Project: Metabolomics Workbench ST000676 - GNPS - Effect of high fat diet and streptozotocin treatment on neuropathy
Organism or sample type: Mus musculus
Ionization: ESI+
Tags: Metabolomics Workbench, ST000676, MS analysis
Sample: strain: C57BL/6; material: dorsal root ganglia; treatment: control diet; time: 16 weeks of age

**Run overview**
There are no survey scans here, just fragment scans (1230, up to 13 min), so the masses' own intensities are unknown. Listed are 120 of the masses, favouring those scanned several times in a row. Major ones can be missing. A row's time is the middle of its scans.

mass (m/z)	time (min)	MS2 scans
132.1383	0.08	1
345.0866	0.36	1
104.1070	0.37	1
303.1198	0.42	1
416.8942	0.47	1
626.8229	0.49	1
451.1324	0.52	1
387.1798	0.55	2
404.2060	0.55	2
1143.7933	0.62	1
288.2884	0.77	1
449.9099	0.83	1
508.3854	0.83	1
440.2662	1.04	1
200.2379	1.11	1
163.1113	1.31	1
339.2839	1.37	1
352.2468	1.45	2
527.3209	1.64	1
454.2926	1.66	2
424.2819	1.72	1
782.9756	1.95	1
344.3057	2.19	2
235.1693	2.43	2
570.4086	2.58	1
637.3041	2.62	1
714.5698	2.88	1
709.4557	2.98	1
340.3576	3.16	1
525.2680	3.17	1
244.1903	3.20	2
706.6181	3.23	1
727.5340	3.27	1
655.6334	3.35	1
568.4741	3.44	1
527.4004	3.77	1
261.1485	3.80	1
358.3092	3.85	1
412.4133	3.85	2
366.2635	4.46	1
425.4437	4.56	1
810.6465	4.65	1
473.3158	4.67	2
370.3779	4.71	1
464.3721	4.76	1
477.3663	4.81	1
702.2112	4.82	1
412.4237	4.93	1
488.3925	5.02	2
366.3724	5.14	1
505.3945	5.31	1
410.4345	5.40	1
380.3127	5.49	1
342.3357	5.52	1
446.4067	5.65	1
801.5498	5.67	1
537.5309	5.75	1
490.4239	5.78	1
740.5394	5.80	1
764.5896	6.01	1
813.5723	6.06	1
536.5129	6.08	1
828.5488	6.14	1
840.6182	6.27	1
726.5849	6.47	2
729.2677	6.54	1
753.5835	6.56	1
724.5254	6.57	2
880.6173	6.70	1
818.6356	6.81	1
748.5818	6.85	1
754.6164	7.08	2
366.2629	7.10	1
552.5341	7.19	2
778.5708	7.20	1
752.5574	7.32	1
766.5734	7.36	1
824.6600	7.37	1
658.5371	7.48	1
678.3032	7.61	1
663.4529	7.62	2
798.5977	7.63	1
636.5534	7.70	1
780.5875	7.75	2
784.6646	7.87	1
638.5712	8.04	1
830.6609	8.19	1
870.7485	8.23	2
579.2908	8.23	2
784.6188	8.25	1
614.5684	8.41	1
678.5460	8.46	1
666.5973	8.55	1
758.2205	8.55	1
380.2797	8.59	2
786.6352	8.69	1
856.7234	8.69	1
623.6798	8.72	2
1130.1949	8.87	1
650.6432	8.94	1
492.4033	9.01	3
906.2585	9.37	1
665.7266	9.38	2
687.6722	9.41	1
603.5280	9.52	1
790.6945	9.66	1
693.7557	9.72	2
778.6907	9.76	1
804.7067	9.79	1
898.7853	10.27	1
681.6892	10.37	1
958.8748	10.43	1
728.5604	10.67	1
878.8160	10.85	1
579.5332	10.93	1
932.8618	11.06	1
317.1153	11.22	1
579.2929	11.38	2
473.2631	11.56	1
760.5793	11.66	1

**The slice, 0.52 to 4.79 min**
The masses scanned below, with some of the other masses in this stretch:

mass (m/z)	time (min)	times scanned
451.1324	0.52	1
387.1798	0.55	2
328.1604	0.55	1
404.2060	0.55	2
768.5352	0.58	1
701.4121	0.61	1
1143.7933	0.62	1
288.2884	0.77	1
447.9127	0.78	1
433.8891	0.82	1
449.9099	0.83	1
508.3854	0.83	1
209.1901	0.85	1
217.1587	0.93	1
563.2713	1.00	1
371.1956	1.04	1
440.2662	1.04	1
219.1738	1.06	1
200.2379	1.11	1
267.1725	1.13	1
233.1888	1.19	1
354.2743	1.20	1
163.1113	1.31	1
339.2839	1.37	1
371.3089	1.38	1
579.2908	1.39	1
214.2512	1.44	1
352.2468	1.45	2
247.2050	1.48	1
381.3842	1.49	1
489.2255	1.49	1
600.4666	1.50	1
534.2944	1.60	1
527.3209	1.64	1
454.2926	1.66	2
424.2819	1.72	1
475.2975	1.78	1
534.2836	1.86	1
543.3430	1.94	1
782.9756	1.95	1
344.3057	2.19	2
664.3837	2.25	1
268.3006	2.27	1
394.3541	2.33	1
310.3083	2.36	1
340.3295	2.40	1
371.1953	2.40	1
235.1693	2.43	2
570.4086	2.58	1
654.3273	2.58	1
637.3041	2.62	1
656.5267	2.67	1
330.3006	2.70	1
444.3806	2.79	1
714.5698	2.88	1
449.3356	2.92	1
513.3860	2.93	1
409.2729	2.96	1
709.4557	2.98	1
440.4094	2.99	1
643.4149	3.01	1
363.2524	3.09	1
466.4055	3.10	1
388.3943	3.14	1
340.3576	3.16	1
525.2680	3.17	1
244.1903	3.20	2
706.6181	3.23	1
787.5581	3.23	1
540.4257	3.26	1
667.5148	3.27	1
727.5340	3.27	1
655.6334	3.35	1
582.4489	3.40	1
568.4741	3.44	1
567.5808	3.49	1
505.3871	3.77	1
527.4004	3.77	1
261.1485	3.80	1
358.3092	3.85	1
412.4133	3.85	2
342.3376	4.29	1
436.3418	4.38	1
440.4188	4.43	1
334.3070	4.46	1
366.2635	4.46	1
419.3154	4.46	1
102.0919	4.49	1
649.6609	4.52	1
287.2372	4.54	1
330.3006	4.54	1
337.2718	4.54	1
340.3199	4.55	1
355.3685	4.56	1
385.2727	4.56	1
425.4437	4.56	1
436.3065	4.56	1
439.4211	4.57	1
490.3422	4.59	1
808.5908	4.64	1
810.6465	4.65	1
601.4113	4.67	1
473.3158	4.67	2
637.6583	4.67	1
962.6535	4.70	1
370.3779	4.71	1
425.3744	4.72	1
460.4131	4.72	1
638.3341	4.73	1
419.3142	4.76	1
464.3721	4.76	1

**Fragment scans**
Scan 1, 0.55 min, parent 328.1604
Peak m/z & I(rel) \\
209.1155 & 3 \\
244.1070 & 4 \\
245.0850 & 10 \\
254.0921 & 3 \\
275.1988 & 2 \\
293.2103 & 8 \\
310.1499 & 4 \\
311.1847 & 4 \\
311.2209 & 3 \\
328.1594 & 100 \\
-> Neutral losses: H2O to 310.1499. No formula scored well. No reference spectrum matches.

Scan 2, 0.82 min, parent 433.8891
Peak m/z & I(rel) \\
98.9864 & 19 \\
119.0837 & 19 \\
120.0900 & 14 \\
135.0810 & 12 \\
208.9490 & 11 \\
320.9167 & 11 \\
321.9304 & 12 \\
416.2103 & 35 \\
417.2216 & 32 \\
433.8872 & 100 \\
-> By mass alone: 135.0810 C9H11O+. No formula scored well. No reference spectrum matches.

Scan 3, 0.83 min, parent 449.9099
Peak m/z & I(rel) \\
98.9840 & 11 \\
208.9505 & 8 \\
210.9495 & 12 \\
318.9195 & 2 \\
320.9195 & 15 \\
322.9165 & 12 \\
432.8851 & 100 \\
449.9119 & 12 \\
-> Likely inorganic or metal-containing ion. (p = 0.80)

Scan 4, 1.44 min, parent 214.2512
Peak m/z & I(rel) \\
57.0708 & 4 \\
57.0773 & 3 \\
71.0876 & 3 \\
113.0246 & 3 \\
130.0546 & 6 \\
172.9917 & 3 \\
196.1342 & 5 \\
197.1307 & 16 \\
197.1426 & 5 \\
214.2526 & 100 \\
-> Ion formula probably C14H32N+. A better scan would help confirm this.

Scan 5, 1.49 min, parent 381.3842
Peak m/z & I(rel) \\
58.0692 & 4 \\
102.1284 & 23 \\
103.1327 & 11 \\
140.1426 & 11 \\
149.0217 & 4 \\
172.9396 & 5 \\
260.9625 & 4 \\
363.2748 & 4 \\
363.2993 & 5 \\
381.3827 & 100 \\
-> By mass alone: 140.1426 C9H18N+, 102.1284 C6H16N+. No formula scored well. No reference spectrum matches.

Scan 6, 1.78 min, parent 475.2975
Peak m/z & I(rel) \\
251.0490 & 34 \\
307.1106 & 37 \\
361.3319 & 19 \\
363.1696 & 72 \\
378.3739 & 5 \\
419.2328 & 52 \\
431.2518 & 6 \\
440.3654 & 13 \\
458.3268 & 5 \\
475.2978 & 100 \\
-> Tentatively bis(2,4-ditert-butylphenyl) hydrogen phosphate, CC(C)(C)c1ccc(OP(=O)(O)Oc2ccc(C(C)(C)C)cc2C(C)(C)C)c(C(C)(C)C)c1 (C28H43O4P, [M+H]+). (p = 0.57).
Structure candidates for C28H43O4P [M+H]+, most likely first:
  57% bis(2,4-ditert-butylphenyl) hydrogen phosphate, CC(C)(C)c1ccc(OP(=O)(O)Oc2ccc(C(C)(C)C)cc2C(C)(C)C)c(C(C)(C)C)c1
  43% none of these
Assigned peaks:
  307.1106 C16H20O4P+ (C12H24 lost)
  363.1696 C20H28O4P+ (C8H16 lost)
  419.2328 C24H36O4P+ (C4H8 lost)
  475.2978 C28H44O4P+ (precursor)

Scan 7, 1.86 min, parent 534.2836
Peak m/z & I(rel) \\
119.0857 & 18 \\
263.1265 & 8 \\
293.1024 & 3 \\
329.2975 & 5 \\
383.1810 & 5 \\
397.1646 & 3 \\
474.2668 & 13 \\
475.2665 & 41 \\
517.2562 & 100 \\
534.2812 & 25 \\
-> Neutral losses: NH3 to 517.2562. By mass alone: 119.0857 C9H11+. No formula scored well. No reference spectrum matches.

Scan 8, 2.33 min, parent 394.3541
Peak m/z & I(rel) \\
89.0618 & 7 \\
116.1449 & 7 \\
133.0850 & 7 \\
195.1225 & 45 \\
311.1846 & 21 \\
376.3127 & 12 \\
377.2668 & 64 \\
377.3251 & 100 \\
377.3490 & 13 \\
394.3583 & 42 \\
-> Ion formula probably C21H48NO5+. A better scan would help confirm this. (p = 0.70).
Structure candidates for C21H44O5 [M+NH4]+, most likely first:
  29% 2-[2-[2-(2-tridecoxyethoxy)ethoxy]ethoxy]ethanol, CCCCCCCCCCCCCOCCOCCOCCOCCO
  71% none of these
Assigned peaks:
  195.1225 C8H19O5+ (C13H29N lost)
  377.3251 C21H45O5+ (NH3 lost)

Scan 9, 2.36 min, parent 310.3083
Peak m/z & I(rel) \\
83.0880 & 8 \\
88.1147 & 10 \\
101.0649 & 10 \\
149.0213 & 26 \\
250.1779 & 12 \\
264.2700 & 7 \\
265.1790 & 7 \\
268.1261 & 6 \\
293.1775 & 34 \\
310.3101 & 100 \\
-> No formula scored well. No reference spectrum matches.

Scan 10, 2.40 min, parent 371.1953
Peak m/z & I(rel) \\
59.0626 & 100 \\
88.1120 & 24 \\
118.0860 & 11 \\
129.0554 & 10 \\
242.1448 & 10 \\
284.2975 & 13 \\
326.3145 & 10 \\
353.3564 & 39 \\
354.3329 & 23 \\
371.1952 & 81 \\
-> By mass alone: 129.0554 C6H9O3+, 118.0860 C5H12NO2+, 88.1120 C5H14N+. No formula scored well. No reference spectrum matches.

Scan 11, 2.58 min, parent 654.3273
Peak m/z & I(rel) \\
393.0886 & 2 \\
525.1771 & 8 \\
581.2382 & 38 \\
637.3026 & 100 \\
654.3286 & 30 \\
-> Tentatively CC(C)(C)c1ccc(OP2(=O)OCC3(CO2)COP(=O)(Oc2ccc(C(C)(C)C)cc2C(C)(C)C)OC3)c(C(C)(C)C)c1 (C33H50O8P2, [M+NH4]+). (p = 0.63).
Structure candidates for C33H50O8P2 [M+NH4]+, most likely first:
  63% CC(C)(C)c1ccc(OP2(=O)OCC3(CO2)COP(=O)(Oc2ccc(C(C)(C)C)cc2C(C)(C)C)OC3)c(C(C)(C)C)c1
  37% none of these
Assigned peaks:
  525.1771 C25H35O8P2+ (C8H19N lost)
  581.2382 C29H43O8P2+ (C4H11N lost)
  637.3026 C33H51O8P2+ (NH3 lost)
  654.3286 C33H54NO8P2+ (precursor)

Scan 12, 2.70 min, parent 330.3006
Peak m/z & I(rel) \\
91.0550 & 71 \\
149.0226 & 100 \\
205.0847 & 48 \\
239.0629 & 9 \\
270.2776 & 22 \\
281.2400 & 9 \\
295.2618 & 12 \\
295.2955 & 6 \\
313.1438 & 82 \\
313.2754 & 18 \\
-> Composition C19H40NO3+; not identified further.

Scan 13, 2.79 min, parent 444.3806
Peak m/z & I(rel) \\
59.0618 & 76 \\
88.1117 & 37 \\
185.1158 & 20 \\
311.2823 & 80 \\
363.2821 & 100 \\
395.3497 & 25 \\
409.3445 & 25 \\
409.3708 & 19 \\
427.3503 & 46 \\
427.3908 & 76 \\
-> Neutral losses: H2O + NH3 to 409.3445. By mass alone: 88.1117 C5H14N+. No formula scored well. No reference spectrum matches.

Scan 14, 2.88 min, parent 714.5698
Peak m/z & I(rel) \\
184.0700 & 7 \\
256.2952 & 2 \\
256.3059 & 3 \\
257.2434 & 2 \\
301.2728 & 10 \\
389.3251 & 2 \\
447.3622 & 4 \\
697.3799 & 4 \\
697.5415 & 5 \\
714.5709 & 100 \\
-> Neutral losses: NH3 to 697.5415. No formula scored well. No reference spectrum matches.

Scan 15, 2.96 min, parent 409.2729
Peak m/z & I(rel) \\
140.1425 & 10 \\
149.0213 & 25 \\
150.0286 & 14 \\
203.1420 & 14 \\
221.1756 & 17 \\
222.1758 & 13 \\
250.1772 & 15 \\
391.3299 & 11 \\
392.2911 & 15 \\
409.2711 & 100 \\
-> Ion formula probably C27H37O3+. A better scan would help confirm this.

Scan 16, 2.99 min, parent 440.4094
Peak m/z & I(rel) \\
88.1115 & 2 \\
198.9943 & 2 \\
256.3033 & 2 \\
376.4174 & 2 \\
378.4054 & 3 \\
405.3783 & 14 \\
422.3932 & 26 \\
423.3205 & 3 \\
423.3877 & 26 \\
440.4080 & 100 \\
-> Ion formula probably C27H54NO3+. A better scan would help confirm this.

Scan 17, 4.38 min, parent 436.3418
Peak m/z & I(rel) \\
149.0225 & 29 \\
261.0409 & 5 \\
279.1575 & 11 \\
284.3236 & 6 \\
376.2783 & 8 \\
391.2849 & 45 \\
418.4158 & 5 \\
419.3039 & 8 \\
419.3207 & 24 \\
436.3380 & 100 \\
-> Neutral losses: C2H7N to 391.2849. No formula scored well. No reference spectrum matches.

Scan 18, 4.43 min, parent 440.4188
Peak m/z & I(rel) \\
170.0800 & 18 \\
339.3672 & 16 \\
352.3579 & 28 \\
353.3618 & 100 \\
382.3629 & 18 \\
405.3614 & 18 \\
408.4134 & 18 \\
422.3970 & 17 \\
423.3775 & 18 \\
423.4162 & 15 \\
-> No formula scored well. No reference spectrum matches.

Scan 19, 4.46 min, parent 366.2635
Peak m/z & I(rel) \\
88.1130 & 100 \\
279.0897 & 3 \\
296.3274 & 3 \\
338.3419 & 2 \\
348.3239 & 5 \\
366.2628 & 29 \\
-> Ion formula probably C21H36NO4+. (p = 0.85).
Assigned peaks:
  88.1130 C5H14N+
  366.2628 C21H36NO4+ (precursor)

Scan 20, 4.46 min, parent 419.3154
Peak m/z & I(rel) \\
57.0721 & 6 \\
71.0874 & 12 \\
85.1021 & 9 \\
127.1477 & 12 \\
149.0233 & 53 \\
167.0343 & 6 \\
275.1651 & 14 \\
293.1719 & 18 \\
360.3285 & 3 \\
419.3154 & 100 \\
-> Likely Diisononyl phthalate, CC(C)CCCCCCOC(=O)c1ccccc1C(=O)OCCCCCCC(C)C or a close isomer (C26H42O4, [M+H]+). (p = 0.76). Class: Benzene and substituted derivatives.
Assigned peaks:
  85.1021 C6H13+
  127.1477 C9H19+
  149.0233 C8H5O3+
  167.0343 C8H7O4+
  275.1651 C17H23O3+ (C9H20O lost)
  419.3154 C26H43O4+ (precursor)

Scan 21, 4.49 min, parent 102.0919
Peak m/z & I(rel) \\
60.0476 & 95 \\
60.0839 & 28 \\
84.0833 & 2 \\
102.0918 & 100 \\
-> Ion formula probably C5H12NO+.

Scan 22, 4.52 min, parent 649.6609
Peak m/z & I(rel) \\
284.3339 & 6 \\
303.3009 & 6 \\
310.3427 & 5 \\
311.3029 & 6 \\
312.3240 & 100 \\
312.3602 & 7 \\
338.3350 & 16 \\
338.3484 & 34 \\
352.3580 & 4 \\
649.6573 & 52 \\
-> Likely N-[1-(icosanoylamino)ethyl]icosanamide, CCCCCCCCCCCCCCCCCCCC(=O)NC(C)NC(=O)CCCCCCCCCCCCCCCCCCC or a close isomer (C42H84N2O2, [M+H]+). (p = 0.71).
Assigned peaks:
  303.3009 C17H39N2O2+
  312.3240 C20H42NO+
  312.3602 C21H46N+
  352.3580 C23H46NO+
  649.6573 C42H85N2O2+ (precursor)

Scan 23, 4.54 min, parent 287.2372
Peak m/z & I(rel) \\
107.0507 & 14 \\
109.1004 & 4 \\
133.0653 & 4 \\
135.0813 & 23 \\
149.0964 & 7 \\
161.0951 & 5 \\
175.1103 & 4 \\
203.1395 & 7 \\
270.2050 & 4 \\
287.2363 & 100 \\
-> Ion formula probably C20H31O+. A better scan would help confirm this. (p = 0.89).
Assigned peaks:
  109.1004 C8H13+ (C12H18O lost)
  133.0653 C9H9O+ (C11H22 lost)
  135.0813 C9H11O+ (C11H20 lost)
  149.0964 C10H13O+ (C10H18 lost)
  161.0951 C11H13O+ (C9H18 lost)
  287.2363 C20H31O+ (precursor)

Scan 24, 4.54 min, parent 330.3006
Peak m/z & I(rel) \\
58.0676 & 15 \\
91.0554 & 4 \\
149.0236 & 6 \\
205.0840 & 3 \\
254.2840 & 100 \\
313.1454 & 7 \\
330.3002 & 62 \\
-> Ion formula probably C19H40NO3+. (p = 0.54).
Assigned peaks:
  254.2840 C17H36N+ (C2H4O3 lost)
  330.3002 C19H40NO3+ (precursor)

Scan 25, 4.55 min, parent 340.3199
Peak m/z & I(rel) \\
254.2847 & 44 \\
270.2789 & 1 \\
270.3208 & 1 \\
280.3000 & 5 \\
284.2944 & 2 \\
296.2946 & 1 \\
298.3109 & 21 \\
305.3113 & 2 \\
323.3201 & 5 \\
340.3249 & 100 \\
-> Neutral losses: C2H2O to 298.3109, C2H4O2 to 280.3000. Formula candidates: C21H42NO2+, score 0.79. If right, neutral C21H41NO2, [M+H]+. If C21H42NO2+: fragments: 298.3109 C19H40NO+, 280.3000 C19H38N+, 254.2847 C17H36N+. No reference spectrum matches.

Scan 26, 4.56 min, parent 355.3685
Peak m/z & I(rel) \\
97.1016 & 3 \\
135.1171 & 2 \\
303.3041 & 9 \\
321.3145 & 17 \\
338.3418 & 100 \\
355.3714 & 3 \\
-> Ion formula probably C22H47N2O+. (p = 0.81).
Assigned peaks:
  338.3418 C22H44NO+ (NH3 lost)
  355.3714 C22H47N2O+ (precursor)

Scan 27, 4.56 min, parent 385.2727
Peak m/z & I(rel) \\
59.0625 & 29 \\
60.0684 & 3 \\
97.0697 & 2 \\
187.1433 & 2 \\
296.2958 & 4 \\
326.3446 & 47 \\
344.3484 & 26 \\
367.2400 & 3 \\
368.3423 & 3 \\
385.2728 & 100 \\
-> Ion formula probably C25H37O3+. A better scan would help confirm this.

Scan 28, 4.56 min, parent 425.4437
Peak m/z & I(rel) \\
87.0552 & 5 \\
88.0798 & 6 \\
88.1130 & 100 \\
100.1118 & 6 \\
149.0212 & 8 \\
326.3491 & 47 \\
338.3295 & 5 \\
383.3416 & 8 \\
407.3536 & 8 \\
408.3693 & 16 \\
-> By mass alone: 100.1118 C6H14N+, 88.1130 C5H14N+, 87.0552 C3H7N2O+. No formula scored well. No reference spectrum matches.

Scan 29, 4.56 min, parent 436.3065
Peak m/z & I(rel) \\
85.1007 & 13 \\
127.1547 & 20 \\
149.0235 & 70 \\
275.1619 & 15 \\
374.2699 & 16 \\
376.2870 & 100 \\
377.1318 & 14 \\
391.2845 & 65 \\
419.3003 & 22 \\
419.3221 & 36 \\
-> Neutral losses: CH3NO to 391.2845, C2H4O2 to 376.2870. By mass alone: 85.1007 C6H13+. No formula scored well. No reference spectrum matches.

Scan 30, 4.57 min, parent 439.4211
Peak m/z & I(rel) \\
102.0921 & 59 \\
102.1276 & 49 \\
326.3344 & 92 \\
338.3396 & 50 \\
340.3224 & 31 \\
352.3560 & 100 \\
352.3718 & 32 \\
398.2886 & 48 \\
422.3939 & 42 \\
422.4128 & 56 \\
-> Neutral losses: NH3 to 422.3939. By mass alone: 102.1276 C6H16N+, 102.0921 C5H12NO+. No formula scored well. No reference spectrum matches.

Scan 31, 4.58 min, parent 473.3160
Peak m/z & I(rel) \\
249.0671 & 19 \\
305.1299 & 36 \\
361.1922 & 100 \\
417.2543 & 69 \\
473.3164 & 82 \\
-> Ion formula probably C29H46O3P+. (p = 0.72).
Assigned peaks:
  249.0671 C13H14O3P+
  305.1299 C17H22O3P+ (C12H24 lost)
  361.1922 C21H30O3P+ (C8H16 lost)
  417.2543 C25H38O3P+ (C4H8 lost)
  473.3164 C29H46O3P+ (precursor)

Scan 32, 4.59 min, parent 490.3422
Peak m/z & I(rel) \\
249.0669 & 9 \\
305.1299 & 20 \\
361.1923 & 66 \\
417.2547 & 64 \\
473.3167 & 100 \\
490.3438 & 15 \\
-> Ion formula probably C29H49NO3P+. (p = 0.78). Class: Benzene and substituted derivatives.
Assigned peaks:
  249.0669 C13H14O3P+
  305.1299 C17H22O3P+ (C12H27N lost)
  361.1923 C21H30O3P+ (C8H19N lost)
  417.2547 C25H38O3P+ (C4H11N lost)
  473.3167 C29H46O3P+ (NH3 lost)
  490.3438 C29H49NO3P+ (precursor)

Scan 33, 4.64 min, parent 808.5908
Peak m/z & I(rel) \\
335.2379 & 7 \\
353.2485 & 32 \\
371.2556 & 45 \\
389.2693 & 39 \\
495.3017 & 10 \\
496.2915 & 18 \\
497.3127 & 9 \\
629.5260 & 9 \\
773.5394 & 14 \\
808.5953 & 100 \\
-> Ion formula probably C46H82NO10+. A better scan would help confirm this. (p = 0.77).
Assigned peaks:
  335.2379 C24H31O+
  353.2485 C24H33O2+
  371.2556 C24H35O3+
  389.2693 C24H37O4+
  496.2915 C26H42NO8+
  497.3127 C27H45O8+
  629.5260 C44H69O2+
  808.5953 C46H82NO10+ (precursor)

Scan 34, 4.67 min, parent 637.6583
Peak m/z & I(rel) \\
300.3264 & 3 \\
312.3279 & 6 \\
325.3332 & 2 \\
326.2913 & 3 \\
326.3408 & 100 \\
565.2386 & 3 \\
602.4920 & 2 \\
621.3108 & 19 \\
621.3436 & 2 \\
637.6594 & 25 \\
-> Formula candidates: C41H85N2O2+, score 0.14. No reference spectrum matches.

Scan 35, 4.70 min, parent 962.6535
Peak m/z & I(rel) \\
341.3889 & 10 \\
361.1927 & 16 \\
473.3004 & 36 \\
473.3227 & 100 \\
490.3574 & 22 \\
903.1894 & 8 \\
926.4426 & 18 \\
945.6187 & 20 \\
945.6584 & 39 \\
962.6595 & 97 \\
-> Ion formula probably C58H94NO6P2+. This ion alone may not settle the call.

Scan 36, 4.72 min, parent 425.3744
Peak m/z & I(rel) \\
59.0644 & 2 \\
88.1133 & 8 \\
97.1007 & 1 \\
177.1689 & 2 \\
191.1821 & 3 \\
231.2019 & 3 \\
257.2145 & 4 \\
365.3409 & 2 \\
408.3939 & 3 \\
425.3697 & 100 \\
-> By mass alone: 97.1007 C7H13+. No formula scored well. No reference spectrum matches.

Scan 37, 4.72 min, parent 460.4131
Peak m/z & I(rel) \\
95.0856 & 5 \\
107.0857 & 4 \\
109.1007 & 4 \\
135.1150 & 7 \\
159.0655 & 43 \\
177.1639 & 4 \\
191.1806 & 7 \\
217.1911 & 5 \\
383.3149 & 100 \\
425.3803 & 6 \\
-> Ion formula probably C30H54NO2+. A better scan would help confirm this.

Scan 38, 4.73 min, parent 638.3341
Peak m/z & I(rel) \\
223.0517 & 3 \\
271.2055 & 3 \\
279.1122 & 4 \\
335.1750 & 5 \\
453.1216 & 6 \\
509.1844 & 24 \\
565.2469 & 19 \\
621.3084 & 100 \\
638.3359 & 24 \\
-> Ion formula probably C33H54NO7P2+. (p = 0.59).
Structure candidates for C33H50O7P2 [M+NH4]+, most likely first:
  39% CC(C)(C)c1ccc(OP2OCC3(CO2)COP(=O)(Oc2ccc(C(C)(C)C)cc2C(C)(C)C)OC3)c(C(C)(C)C)c1
  61% none of these
Assigned peaks:
  453.1216 C21H27O7P2+ (C12H27N lost)
  509.1844 C25H35O7P2+ (C8H19N lost)
  565.2469 C29H43O7P2+ (C4H11N lost)
  621.3084 C33H51O7P2+ (NH3 lost)
  638.3359 C33H54NO7P2+ (precursor)

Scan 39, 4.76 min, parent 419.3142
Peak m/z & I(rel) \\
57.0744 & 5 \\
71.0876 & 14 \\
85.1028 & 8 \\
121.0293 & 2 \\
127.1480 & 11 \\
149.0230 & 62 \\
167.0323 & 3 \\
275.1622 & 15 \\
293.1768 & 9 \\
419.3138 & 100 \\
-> Likely Diisononyl phthalate, CC(C)CCCCCCOC(=O)c1ccccc1C(=O)OCCCCCCC(C)C or a close isomer (C26H42O4, [M+H]+). (p = 0.76).
Assigned peaks:
  127.1480 C9H19+
  149.0230 C8H5O3+
  275.1622 C17H23O3+ (C9H20O lost)
  419.3138 C26H43O4+ (precursor)

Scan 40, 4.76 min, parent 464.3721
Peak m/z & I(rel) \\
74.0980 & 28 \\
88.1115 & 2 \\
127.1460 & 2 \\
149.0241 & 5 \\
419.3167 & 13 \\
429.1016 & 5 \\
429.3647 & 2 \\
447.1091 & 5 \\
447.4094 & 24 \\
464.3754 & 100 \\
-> Ion formula probably C28H50NO4+. A better scan would help confirm this.

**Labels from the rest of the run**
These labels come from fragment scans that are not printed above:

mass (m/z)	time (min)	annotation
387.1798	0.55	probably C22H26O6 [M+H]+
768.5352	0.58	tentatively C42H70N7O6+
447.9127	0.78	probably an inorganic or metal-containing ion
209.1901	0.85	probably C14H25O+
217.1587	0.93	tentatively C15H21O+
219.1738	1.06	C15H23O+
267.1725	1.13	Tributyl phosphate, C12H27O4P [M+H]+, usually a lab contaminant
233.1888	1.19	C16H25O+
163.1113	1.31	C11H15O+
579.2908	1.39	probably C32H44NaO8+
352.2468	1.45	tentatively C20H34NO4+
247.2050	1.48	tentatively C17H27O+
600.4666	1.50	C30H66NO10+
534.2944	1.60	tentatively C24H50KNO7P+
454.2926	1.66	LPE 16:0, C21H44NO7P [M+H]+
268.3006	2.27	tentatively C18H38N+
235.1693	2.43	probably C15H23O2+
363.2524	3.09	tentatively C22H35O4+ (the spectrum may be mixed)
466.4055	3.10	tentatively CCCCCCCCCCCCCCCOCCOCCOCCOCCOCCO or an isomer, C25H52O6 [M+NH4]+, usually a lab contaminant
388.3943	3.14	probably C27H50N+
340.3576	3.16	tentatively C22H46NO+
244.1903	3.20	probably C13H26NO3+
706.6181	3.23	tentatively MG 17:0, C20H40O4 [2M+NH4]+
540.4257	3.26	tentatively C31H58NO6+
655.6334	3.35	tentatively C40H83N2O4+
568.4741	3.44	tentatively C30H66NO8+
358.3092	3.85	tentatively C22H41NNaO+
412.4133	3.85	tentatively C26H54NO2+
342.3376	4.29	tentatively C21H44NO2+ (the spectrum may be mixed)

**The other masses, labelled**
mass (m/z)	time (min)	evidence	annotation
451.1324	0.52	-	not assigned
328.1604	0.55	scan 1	not assigned
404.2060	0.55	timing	probably [M+NH4]+ of the molecule that gives 387.1798 (C22H26O6)
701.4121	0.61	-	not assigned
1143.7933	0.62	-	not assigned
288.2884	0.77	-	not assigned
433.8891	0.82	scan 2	not assigned
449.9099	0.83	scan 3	probably an inorganic or metal-containing ion
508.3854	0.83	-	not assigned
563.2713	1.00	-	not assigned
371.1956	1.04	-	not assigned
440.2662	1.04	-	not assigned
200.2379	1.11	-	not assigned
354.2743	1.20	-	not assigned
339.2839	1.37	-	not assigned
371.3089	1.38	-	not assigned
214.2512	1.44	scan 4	tentatively C14H32N+
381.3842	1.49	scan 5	not assigned
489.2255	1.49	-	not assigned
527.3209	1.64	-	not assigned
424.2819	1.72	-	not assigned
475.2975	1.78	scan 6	tentatively bis(2,4-ditert-butylphenyl) hydrogen phosphate, C28H43O4P [M+H]+, usually a lab contaminant
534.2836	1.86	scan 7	not assigned
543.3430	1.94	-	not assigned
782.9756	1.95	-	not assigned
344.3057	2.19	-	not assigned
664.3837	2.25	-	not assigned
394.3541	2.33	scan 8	tentatively C21H48NO5+
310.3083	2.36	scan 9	not assigned
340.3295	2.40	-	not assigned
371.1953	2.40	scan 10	not assigned
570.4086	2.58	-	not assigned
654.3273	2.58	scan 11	tentatively CC(C)(C)c1ccc(OP2(=O)OCC3(CO2)COP(=O)(Oc2ccc(C(C)(C)C)cc2C(C)(C)C)OC3)c(C(C)(C)C)c1, C33H50O8P2 [M+NH4]+, usually a lab contaminant
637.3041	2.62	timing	probably [M+H]+ of the molecule that gives 654.3273 (C33H50O8P2), usually a lab contaminant
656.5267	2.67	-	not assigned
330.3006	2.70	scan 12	probably C19H40NO3+
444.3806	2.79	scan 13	not assigned
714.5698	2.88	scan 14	not assigned
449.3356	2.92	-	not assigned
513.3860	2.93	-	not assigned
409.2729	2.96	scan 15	tentatively C27H37O3+
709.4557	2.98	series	probably a PEG-type polymer or detergent, one of a series 44.026 Da apart in neutral mass
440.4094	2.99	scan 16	tentatively C27H54NO3+
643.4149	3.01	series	probably a PEG-type polymer or detergent, one of a series 44.026 Da apart in neutral mass
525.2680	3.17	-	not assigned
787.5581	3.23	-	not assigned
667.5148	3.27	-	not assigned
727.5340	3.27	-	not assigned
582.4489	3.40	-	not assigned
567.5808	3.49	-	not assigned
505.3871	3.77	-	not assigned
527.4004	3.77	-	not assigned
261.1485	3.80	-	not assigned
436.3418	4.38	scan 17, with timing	probably [M+NH4]+ of the molecule that gives 419.3154 (likely Diisononyl phthalate or an isomer), usually a lab contaminant
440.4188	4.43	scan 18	not assigned
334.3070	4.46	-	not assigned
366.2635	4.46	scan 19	tentatively C21H36NO4+
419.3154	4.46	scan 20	likely Diisononyl phthalate or an isomer, C26H42O4 [M+H]+, usually a lab contaminant
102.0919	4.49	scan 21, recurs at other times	tentatively C5H12NO+ (perhaps background, or a peak's tail)
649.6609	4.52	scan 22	likely N-[1-(icosanoylamino)ethyl]icosanamide or an isomer, C42H84N2O2 [M+H]+
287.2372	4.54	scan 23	tentatively C20H31O+
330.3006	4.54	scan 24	tentatively C19H40NO3+
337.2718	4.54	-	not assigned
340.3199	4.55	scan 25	not assigned
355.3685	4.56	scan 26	tentatively C22H47N2O+
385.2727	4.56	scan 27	tentatively C25H37O3+
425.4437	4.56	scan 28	not assigned
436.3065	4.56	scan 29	not assigned
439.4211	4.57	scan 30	not assigned
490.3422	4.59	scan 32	tentatively C29H49NO3P+
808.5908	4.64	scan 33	tentatively C46H82NO10+
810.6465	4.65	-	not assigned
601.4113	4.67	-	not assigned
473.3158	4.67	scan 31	tentatively C29H46O3P+
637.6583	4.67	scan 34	not assigned
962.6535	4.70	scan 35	tentatively C58H94NO6P2+
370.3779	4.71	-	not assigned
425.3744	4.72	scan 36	not assigned
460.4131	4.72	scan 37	tentatively C30H54NO2+
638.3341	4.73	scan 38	tentatively C33H54NO7P2+
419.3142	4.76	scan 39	likely Diisononyl phthalate or an isomer, C26H42O4 [M+H]+, usually a lab contaminant
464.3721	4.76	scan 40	tentatively C28H50NO4+

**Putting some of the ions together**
- At 0.55 min, 2 masses probably come from one molecule, C22H26O6: 387.1798 [M+H]+ and 404.2060 [M+NH4]+.
- At 2.58 min, 2 masses probably come from one molecule, tentatively CC(C)(C)c1ccc(OP2(=O)OCC3(CO2)COP(=O)(Oc2ccc(C(C)(C)C)cc2C(C)(C)C)OC3)c(C(C)(C)C)c1 (C33H50O8P2), usually a lab contaminant: 654.3273 [M+NH4]+ and 637.3041 [M+H]+.
- At 4.46 min, 2 masses probably come from one molecule, likely Diisononyl phthalate or an isomer (C26H42O4), usually a lab contaminant: 419.3154 [M+H]+ and 436.3418 [M+NH4]+.